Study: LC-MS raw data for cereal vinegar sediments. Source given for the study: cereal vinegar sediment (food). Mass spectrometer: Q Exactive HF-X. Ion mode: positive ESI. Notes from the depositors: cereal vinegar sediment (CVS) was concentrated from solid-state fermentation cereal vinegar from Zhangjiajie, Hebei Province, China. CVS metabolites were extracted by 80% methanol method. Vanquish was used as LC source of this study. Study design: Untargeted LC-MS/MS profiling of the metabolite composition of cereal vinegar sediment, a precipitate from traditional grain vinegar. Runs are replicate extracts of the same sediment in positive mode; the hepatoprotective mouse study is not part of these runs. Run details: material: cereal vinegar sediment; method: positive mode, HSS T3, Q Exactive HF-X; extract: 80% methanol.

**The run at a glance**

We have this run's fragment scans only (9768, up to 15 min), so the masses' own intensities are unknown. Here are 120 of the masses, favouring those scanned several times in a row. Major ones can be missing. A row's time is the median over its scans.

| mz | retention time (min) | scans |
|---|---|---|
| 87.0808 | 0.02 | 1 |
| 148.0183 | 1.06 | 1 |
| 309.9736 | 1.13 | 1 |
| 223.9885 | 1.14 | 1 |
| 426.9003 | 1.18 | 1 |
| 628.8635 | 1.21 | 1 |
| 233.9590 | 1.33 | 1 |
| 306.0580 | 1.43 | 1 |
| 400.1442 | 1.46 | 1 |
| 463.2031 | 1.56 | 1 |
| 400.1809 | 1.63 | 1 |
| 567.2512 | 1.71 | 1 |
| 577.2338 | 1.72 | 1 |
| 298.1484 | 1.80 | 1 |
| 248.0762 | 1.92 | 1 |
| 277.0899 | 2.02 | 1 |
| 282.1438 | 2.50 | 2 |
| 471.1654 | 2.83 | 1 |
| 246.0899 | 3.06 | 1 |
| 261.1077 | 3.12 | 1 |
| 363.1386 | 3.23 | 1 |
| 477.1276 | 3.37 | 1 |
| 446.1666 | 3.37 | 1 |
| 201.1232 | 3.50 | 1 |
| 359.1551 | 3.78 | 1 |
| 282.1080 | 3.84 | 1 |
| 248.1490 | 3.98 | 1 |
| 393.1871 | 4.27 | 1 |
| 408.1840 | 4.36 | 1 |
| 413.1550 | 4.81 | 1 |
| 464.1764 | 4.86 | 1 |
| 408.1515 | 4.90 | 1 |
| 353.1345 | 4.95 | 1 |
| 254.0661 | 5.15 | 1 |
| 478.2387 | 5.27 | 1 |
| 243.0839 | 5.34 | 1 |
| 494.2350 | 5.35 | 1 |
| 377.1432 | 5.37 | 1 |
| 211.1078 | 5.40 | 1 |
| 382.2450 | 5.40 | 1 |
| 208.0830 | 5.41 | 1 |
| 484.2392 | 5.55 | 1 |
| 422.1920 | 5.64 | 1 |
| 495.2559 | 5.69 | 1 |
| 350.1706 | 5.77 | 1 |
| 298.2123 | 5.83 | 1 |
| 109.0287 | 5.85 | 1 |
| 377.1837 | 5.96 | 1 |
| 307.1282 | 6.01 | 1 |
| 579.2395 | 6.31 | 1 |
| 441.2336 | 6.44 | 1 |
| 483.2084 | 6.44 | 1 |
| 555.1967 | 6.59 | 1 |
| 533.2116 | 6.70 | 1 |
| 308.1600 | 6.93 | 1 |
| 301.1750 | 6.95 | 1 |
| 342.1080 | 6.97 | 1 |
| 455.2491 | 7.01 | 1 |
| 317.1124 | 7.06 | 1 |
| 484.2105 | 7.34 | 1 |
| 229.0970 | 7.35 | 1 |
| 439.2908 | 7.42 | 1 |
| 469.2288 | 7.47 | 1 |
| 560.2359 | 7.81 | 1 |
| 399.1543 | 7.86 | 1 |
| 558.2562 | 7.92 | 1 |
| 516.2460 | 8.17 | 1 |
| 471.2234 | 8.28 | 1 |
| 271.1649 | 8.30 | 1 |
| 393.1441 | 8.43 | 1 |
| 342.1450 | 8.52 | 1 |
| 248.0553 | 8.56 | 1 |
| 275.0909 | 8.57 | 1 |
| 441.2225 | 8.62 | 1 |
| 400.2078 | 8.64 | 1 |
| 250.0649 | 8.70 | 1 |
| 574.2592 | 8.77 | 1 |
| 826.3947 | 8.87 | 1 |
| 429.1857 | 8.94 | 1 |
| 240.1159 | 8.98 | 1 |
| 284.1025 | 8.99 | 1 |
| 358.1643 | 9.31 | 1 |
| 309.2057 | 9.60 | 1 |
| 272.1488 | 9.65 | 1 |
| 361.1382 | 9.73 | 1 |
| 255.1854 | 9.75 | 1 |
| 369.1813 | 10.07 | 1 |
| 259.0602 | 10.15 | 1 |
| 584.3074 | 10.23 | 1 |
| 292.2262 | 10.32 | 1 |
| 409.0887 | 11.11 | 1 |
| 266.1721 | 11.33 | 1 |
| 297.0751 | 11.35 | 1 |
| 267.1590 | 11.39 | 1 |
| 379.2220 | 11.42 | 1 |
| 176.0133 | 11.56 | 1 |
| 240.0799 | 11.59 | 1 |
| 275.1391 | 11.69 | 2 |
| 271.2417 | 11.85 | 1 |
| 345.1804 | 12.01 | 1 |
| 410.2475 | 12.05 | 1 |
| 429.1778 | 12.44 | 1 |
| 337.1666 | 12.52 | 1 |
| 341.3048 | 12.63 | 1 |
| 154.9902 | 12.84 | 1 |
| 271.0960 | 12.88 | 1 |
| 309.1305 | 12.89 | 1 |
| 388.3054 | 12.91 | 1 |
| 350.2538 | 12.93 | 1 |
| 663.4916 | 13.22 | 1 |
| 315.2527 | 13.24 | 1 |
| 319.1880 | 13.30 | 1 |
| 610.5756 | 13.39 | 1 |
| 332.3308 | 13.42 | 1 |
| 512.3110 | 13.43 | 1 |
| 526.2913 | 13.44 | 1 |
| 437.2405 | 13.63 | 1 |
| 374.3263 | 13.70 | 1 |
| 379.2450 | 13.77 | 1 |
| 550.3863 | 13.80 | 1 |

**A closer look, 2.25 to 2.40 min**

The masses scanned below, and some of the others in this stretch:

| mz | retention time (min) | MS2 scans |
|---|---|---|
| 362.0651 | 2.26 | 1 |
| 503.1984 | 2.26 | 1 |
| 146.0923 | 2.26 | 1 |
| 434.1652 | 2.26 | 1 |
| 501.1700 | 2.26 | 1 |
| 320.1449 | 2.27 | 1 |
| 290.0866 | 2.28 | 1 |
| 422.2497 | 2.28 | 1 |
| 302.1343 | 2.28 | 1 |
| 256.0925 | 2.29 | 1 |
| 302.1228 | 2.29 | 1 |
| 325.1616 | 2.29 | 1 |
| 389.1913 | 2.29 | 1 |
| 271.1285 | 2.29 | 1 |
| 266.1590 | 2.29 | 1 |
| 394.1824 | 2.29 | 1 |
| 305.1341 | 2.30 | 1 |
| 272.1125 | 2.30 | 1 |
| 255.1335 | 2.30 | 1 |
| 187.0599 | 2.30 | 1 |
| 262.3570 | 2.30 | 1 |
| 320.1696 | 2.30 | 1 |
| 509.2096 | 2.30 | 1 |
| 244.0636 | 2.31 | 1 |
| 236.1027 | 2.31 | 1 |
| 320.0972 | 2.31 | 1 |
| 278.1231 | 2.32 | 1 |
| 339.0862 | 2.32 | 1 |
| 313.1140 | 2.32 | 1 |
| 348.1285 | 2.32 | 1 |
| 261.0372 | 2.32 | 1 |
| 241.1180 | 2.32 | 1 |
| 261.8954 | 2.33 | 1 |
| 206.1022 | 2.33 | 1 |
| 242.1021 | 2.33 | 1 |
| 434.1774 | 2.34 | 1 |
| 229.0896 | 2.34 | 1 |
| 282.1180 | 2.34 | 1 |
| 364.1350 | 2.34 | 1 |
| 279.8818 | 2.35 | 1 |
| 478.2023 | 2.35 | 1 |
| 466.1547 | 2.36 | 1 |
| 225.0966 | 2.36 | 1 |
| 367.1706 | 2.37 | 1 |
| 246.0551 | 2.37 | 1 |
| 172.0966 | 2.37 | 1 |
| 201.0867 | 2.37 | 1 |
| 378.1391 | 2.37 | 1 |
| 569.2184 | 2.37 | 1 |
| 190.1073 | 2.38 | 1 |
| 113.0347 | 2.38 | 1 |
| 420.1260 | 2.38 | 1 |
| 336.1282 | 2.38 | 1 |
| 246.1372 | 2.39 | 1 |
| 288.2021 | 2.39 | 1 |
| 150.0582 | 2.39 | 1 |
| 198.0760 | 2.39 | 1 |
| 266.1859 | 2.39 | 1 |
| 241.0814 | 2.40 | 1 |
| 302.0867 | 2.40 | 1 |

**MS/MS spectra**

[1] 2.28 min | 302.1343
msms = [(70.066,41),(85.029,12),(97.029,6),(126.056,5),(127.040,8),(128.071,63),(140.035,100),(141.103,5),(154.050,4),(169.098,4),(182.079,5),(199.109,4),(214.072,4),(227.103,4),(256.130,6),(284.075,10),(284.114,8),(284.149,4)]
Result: Ion formula C12H20N3O6+; adduct and structure open.
Peak assignments: 256.130 C11H18N3O4+ (CH2O2 lost); 154.050 C7H8NO3+; 141.103 C7H13N2O+; 140.035 C6H6NO3+; 128.071 C6H10NO2+; 127.040 C6H7O3+; 126.056 C6H8NO2+; 97.029 C5H5O2+; 85.029 C4H5O2+; 70.066 C4H8N+

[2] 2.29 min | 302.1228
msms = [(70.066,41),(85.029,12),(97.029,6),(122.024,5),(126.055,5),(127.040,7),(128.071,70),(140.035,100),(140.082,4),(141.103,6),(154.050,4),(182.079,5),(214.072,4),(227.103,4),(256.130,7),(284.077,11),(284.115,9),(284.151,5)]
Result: Best ion formula, uncertain: C13H20NO7+. Another ion of the same compound would help confirm this.
Peak assignments: 284.115 C13H18NO6+ (H2O lost); 154.050 C7H8NO3+; 140.035 C6H6NO3+; 128.071 C6H10NO2+; 127.040 C6H7O3+; 126.055 C6H8NO2+; 122.024 C6H4NO2+; 97.029 C5H5O2+; 85.029 C4H5O2+; 70.066 C4H8N+

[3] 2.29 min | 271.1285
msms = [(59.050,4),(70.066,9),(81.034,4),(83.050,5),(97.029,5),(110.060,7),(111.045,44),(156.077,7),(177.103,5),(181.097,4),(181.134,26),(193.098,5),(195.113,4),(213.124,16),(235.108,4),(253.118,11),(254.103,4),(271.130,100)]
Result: Best ion formula, uncertain: C12H19N2O5+.
Peak assignments: 271.130 C12H19N2O5+ precursor; 254.103 C12H16NO5+ (NH3 lost); 235.108 C12H15N2O3+ (2 H2O lost); 213.124 C10H17N2O3+ (C2H2O2 lost); 195.113 C10H15N2O2+ (C2H4O3 lost); 193.098 C10H13N2O2+ (C2H6O3 lost); 181.134 C10H17N2O+ (C2H2O4 lost); 181.097 C9H13N2O2+ (C3H6O3 lost); 177.103 C10H13N2O+ (C2H6O4 lost); 111.045 C6H7O2+; 110.060 C6H8NO+; 97.029 C5H5O2+; 83.050 C5H7O+; 81.034 C5H5O+; 70.066 C4H8N+; 59.050 C3H7O+

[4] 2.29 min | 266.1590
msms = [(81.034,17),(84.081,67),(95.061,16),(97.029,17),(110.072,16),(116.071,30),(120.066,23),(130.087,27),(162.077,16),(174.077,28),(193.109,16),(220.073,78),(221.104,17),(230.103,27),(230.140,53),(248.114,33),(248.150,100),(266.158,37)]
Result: Losses from the precursor: H2O to 248.150, 2 H2O to 230.140. Low-mass fragments fit 130.087 C6H12NO2+, 120.066 C4H10NO3+, 116.071 C5H10NO2+, 110.072 C5H8N3+, 95.061 C5H7N2+, 84.081 C5H10N+.

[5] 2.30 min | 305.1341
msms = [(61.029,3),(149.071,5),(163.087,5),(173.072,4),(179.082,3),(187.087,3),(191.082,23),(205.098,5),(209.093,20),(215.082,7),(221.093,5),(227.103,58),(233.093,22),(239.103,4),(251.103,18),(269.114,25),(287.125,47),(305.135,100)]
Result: Ion formula C12H21N2O7+; adduct and structure open.
Peak assignments: 305.135 C12H21N2O7+ precursor; 287.125 C12H19N2O6+ (H2O lost); 269.114 C12H17N2O5+ (2 H2O lost); 251.103 C12H15N2O4+ (3 H2O lost); 239.103 C11H15N2O4+; 233.093 C12H13N2O3+; 227.103 C10H15N2O4+ (C2H6O3 lost); 221.093 C11H13N2O3+; 215.082 C12H11N2O2+; 209.093 C10H13N2O3+; 205.098 C11H13N2O2+; 191.082 C10H11N2O2+; 187.087 C11H11N2O+; 179.082 C9H11N2O2+; 173.072 C10H9N2O+; 163.087 C9H11N2O+; 149.071 C8H9N2O+; 61.029 C2H5O2+

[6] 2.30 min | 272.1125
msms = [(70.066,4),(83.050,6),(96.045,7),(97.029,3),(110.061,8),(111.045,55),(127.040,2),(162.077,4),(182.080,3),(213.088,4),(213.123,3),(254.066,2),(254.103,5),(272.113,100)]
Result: Ion formula C12H18NO6+; adduct and structure open.
Peak assignments: 272.113 C12H18NO6+ precursor; 254.103 C12H16NO5+ (H2O lost); 162.077 C6H12NO4+; 111.045 C6H7O2+; 110.061 C6H8NO+; 97.029 C5H5O2+; 96.045 C5H6NO+; 83.050 C5H7O+; 70.066 C4H8N+

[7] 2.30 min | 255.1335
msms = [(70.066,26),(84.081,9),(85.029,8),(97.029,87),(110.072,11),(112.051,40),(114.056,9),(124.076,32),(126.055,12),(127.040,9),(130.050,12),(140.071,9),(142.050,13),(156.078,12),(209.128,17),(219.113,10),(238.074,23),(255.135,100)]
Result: Best ion formula, uncertain: C12H19N2O4+.
Peak assignments: 255.135 C12H19N2O4+ precursor; 219.113 C12H15N2O2+ (2 H2O lost); 209.128 C11H17N2O2+ (CH2O2 lost); 142.050 C6H8NO3+; 140.071 C7H10NO2+; 130.050 C5H8NO3+; 127.040 C6H7O3+; 126.055 C6H8NO2+; 124.076 C7H10NO+; 97.029 C5H5O2+; 85.029 C4H5O2+; 84.081 C5H10N+; 70.066 C4H8N+

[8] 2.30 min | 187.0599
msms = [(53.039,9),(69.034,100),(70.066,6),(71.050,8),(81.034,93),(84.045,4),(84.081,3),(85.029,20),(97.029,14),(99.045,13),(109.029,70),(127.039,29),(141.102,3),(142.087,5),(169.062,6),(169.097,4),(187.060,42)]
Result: Ion formula C8H11O5+; adduct and structure open.
Possible structures for C8H12O6 [M+H-H2O]+ (probability): CC(=O)OC1C(O)C2COC(O2)C1O, p=24%; CC(=O)OC1C2OCC(O2)C(O)C1O, p=23%; other, p=53%
Peak assignments: 187.060 C8H11O5+ precursor; 127.039 C6H7O3+ (C2H4O2 lost); 109.029 C6H5O2+ (C2H6O3 lost); 99.045 C5H7O2+ (C3H4O3 lost); 97.029 C5H5O2+ (C3H6O3 lost); 85.029 C4H5O2+; 81.034 C5H5O+; 71.050 C4H7O+; 69.034 C4H5O+; 53.039 C4H5+

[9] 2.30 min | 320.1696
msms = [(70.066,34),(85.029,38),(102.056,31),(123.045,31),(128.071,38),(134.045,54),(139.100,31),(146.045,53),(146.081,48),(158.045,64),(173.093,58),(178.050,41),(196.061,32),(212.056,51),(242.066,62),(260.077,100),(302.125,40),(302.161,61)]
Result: Losses from the precursor: H2O to 302.161. Low-mass fragments fit 173.093 C7H13N2O3+, 158.045 C6H8NO4+, 146.081 C6H12NO3+, 146.045 C5H8NO4+, 128.071 C6H10NO2+, 123.045 C7H7O2+, 102.056 C4H8NO2+, 85.029 C4H5O2+, 70.066 C4H8N+.

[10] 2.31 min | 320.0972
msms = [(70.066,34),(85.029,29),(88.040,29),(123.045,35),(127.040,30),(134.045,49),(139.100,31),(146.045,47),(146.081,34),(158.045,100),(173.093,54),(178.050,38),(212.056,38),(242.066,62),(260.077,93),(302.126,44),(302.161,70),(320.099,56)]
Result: Ion formula C12H18NO9+; adduct and structure open.
Peak assignments: 320.099 C12H18NO9+ precursor; 260.077 C10H14NO7+ (C2H4O2 lost); 242.066 C10H12NO6+ (C2H6O3 lost); 212.056 C9H10NO5+; 178.050 C9H8NO3+; 158.045 C6H8NO4+; 146.081 C6H12NO3+; 146.045 C5H8NO4+; 134.045 C4H8NO4+; 127.040 C6H7O3+; 123.045 C7H7O2+; 88.040 C3H6NO2+; 85.029 C4H5O2+; 70.066 C4H8N+

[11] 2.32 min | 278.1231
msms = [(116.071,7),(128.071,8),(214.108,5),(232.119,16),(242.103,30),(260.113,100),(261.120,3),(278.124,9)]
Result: Ion C11H20NO7+, likely [M+H]+ of C11H19NO7; structure open.
Possible structures for C11H19NO7 [M+H]+ (probability): N-(1-Deoxy-1-fructosyl)proline, O=C(O)C1CCCN1CC1(O)OC(CO)C(O)C1O, p=27%; O=C(O)C1CCCN1CC1(O)OCC(O)C(O)C1O, p=16%; O=C(OCC1OC(O)C(O)C(O)C1O)C1CCCN1, p=4%; O=CC(O)C(O)C(O)C(O)CN1CCCC1C(=O)O (in silico), p=4%; other, p=49%
Peak assignments: 278.124 C11H20NO7+ precursor; 260.113 C11H18NO6+ (H2O lost); 242.103 C11H16NO5+ (2 H2O lost); 232.119 C10H18NO5+ (CH2O2 lost); 214.108 C10H16NO4+ (CH2O2 + H2O lost); 128.071 C6H10NO2+; 116.071 C5H10NO2+

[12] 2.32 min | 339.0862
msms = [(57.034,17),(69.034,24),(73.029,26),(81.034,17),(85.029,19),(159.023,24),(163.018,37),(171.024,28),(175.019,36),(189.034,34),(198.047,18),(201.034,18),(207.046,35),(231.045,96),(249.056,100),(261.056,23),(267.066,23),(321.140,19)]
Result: Formula C19H14O6 ([M+H]+), rings plus double bonds: 13. No structure assigned.
Peak assignments: 267.066 C16H11O4+ (C3H4O2 lost); 261.056 C17H9O3+ (C2H6O3 lost); 249.056 C16H9O3+ (C3H6O3 lost); 85.029 C4H5O2+; 81.034 C5H5O+; 73.029 C3H5O2+; 69.034 C4H5O+; 57.034 C3H5O+

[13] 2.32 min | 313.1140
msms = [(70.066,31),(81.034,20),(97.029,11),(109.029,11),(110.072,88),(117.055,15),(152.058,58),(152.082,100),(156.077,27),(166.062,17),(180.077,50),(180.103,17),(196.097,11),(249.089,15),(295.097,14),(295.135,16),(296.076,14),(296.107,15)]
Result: Best ion formula, uncertain: C12H17N4O6+. Class: Carboxylic acids and derivatives.
Possible structures for C12H16N4O6 [M+H]+ (probability): CC(=O)NC(Cc1cnc[nH]1)C(=O)NC(CC(=O)O)C(=O)O (in silico), p=8%; CC(=O)NC(CC(=O)NC(Cc1cnc[nH]1)C(=O)O)C(=O)O, p=7%; other, p=85%
Peak assignments: 196.097 C10H14NO3+; 180.103 C10H14NO2+; 180.077 C8H10N3O2+; 166.062 C7H8N3O2+; 156.077 C6H10N3O2+; 152.082 C7H10N3O+; 117.055 C5H9O3+; 110.072 C5H8N3+; 109.029 C6H5O2+; 97.029 C5H5O2+; 81.034 C5H5O+; 70.066 C4H8N+

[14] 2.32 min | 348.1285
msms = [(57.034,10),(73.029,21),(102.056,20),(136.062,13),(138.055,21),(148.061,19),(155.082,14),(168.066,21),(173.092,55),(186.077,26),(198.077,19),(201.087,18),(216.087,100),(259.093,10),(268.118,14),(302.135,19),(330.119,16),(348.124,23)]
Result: Ion formula C14H22NO9+; adduct and structure open. Another ion of the same compound would help confirm this.
Peak assignments: 330.119 C14H20NO8+ (H2O lost); 268.118 C13H18NO5+ (CH4O4 lost); 216.087 C9H14NO5+; 198.077 C9H12NO4+; 186.077 C8H12NO4+; 168.066 C8H10NO3+; 148.061 C5H10NO4+; 138.055 C7H8NO2+; 102.056 C4H8NO2+; 73.029 C3H5O2+; 57.034 C3H5O+

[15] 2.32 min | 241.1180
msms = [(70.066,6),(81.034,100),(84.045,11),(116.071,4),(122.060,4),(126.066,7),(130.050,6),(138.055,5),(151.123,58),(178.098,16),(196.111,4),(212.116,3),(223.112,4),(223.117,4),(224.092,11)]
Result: Best ion formula, uncertain: C11H17N2O4+.
Peak assignments: 151.123 C9H15N2+ (C2H2O4 lost); 138.055 C7H8NO2+; 130.050 C5H8NO3+; 84.045 C4H6NO+; 81.034 C5H5O+; 70.066 C4H8N+

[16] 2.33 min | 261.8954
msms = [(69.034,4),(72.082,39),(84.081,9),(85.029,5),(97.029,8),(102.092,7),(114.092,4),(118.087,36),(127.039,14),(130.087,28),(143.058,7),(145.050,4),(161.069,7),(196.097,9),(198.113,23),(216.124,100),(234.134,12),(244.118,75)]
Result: Not annotated.

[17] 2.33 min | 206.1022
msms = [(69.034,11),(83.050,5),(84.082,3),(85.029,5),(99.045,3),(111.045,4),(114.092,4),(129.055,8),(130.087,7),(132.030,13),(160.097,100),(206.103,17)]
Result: Ion C8H16NO5+, likely [M+H]+ of C8H15NO5; structure open.
Peak assignments: 206.103 C8H16NO5+ precursor; 160.097 C7H14NO3+ (CH2O2 lost); 132.030 C4H6NO4+ (C4H10O lost); 130.087 C6H12NO2+ (C2H4O3 lost); 129.055 C6H9O3+ (C2H7NO2 lost); 114.092 C6H12NO+ (C2H4O4 lost); 85.029 C4H5O2+; 83.050 C5H7O+; 69.034 C4H5O+

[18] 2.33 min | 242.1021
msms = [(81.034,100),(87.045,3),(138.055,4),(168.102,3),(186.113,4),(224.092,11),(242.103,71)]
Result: Ion formula C11H16NO5+; adduct and structure open.
Peak assignments: 242.103 C11H16NO5+ precursor; 224.092 C11H14NO4+ (H2O lost); 138.055 C7H8NO2+; 81.034 C5H5O+

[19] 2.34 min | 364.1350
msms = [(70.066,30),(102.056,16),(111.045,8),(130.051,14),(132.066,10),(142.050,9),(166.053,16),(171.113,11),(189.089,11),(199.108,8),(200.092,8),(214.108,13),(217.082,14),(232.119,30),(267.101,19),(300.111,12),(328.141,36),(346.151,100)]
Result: Ion C13H22N3O9+, likely [M+H]+ of C13H21N3O9; structure open.

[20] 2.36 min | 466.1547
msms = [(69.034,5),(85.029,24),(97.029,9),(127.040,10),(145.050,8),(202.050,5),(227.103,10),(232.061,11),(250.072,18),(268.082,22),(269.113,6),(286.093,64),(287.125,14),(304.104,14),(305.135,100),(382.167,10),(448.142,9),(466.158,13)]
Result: Ion C18H28NO13+, likely [M+H]+ of C18H27NO13; structure open.
Peak assignments: 466.158 C18H28NO13+ precursor; 304.104 C12H18NO8+; 286.093 C12H16NO7+; 268.082 C12H14NO6+; 250.072 C12H12NO5+; 232.061 C12H10NO4+; 145.050 C6H9O4+; 127.040 C6H7O3+; 97.029 C5H5O2+; 85.029 C4H5O2+; 69.034 C4H5O+

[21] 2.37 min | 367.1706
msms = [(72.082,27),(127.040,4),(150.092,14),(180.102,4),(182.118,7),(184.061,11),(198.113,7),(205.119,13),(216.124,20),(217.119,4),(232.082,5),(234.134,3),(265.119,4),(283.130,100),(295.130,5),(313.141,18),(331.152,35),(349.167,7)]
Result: Ion C14H27N2O9+, likely [M+H]+ of C14H26N2O9; structure open.
Peak assignments: 331.152 C14H23N2O7+ (2 H2O lost); 313.141 C14H21N2O6+ (3 H2O lost); 295.130 C14H19N2O5+; 283.130 C13H19N2O5+; 265.119 C13H17N2O4+; 232.082 C9H14NO6+; 216.124 C10H18NO4+; 205.119 C8H17N2O4+; 198.113 C10H16NO3+; 184.061 C8H10NO4+; 182.118 C10H16NO2+; 180.102 C10H14NO2+; 150.092 C9H12NO+; 72.082 C4H10N+

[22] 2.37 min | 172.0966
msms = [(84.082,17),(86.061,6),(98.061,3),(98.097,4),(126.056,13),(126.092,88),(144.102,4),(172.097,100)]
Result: Ion formula C8H14NO3+; adduct and structure open.
Peak assignments: 172.097 C8H14NO3+ precursor; 144.102 C7H14NO2+ (CO lost); 126.092 C7H12NO+ (CH2O2 lost); 126.056 C6H8NO2+ (C2H6O lost); 98.097 C6H12N+ (C2H2O3 lost); 86.061 C4H8NO+ (C4H6O2 lost); 84.082 C5H10N+ (C3H4O3 lost)

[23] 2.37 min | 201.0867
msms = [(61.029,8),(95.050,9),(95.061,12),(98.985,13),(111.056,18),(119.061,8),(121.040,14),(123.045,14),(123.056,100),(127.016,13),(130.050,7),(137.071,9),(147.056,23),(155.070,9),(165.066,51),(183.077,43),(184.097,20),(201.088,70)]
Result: Ion formula C8H13N2O4+; adduct and structure open.
Peak assignments: 201.088 C8H13N2O4+ precursor; 183.077 C8H11N2O3+ (H2O lost); 165.066 C8H9N2O2+ (2 H2O lost); 147.056 C8H7N2O+ (3 H2O lost); 137.071 C7H9N2O+ (CH2O2 + H2O lost); 130.050 C5H8NO3+ (C3H5NO lost); 123.056 C6H7N2O+ (C2H6O3 lost); 123.045 C7H7O2+ (CH6N2O2 lost); 121.040 C6H5N2O+; 119.061 C7H7N2+; 111.056 C5H7N2O+ (C3H6O3 lost); 95.061 C5H7N2+; 95.050 C6H7O+; 61.029 C2H5O2+

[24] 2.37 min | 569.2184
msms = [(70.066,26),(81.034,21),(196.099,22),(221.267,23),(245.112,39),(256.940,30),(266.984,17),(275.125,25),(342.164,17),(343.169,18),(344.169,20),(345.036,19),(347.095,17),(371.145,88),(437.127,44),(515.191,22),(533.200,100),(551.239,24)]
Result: Losses from the precursor: 2 H2O to 533.200. Low-mass fragments fit 81.034 C5H5O+, 70.066 C4H8N+.

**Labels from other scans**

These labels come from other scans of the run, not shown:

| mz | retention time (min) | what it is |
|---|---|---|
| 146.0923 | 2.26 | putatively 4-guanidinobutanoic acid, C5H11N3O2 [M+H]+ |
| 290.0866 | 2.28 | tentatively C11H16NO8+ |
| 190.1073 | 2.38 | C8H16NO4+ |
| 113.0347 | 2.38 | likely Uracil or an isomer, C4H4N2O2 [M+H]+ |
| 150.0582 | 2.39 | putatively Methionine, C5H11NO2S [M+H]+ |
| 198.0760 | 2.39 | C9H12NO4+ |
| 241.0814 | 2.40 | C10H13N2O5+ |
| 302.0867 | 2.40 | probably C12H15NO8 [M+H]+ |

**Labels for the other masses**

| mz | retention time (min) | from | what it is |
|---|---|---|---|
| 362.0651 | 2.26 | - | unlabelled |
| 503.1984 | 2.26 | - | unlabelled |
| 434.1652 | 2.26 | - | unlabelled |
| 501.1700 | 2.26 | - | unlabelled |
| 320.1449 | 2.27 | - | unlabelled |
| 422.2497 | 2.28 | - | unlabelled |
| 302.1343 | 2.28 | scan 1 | C12H20N3O6+ |
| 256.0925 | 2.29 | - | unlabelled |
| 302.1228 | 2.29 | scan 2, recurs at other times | tentatively C13H20NO7+ (perhaps background, or a peak's tail) |
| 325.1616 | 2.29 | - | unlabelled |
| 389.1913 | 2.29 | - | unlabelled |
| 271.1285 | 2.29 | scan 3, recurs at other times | tentatively C12H19N2O5+ (perhaps background, or a peak's tail) |
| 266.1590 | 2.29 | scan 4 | unlabelled |
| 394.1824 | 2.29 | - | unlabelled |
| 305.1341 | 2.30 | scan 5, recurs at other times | C12H21N2O7+ (perhaps background, or a peak's tail) |
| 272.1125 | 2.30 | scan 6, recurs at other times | C12H18NO6+ (perhaps background, or a peak's tail) |
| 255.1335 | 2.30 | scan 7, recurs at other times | tentatively C12H19N2O4+ (perhaps background, or a peak's tail) |
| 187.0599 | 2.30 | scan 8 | C8H11O5+ |
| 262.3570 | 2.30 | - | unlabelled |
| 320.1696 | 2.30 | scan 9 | unlabelled |
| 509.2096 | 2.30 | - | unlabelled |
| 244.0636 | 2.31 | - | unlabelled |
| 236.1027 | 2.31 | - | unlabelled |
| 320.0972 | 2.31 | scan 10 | C12H18NO9+ |
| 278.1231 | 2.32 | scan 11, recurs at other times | probably C11H19NO7 [M+H]+ (perhaps background, or a peak's tail) |
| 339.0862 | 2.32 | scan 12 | probably C19H14O6 [M+H]+ |
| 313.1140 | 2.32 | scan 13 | tentatively C12H17N4O6+ |
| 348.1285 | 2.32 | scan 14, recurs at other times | probably C14H22NO9+ (perhaps background, or a peak's tail) |
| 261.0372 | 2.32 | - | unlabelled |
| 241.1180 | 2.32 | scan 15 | tentatively C11H17N2O4+ |
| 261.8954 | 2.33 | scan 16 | unlabelled |
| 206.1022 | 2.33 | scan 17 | probably C8H15NO5 [M+H]+ |
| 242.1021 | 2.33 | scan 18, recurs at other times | C11H16NO5+ (perhaps background, or a peak's tail) |
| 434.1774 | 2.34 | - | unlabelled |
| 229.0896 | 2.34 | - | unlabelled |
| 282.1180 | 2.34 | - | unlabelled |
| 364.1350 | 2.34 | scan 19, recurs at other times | probably C13H21N3O9 [M+H]+ (perhaps background, or a peak's tail) |
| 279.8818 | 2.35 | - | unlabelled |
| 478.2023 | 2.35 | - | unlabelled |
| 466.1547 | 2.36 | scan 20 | probably C18H27NO13 [M+H]+ |
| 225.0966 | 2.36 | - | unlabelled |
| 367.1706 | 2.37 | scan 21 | probably C14H26N2O9 [M+H]+ |
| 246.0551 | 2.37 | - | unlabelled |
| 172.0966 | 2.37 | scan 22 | C8H14NO3+ |
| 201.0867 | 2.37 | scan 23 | C8H13N2O4+ |
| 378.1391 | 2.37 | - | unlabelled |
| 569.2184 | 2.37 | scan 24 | unlabelled |
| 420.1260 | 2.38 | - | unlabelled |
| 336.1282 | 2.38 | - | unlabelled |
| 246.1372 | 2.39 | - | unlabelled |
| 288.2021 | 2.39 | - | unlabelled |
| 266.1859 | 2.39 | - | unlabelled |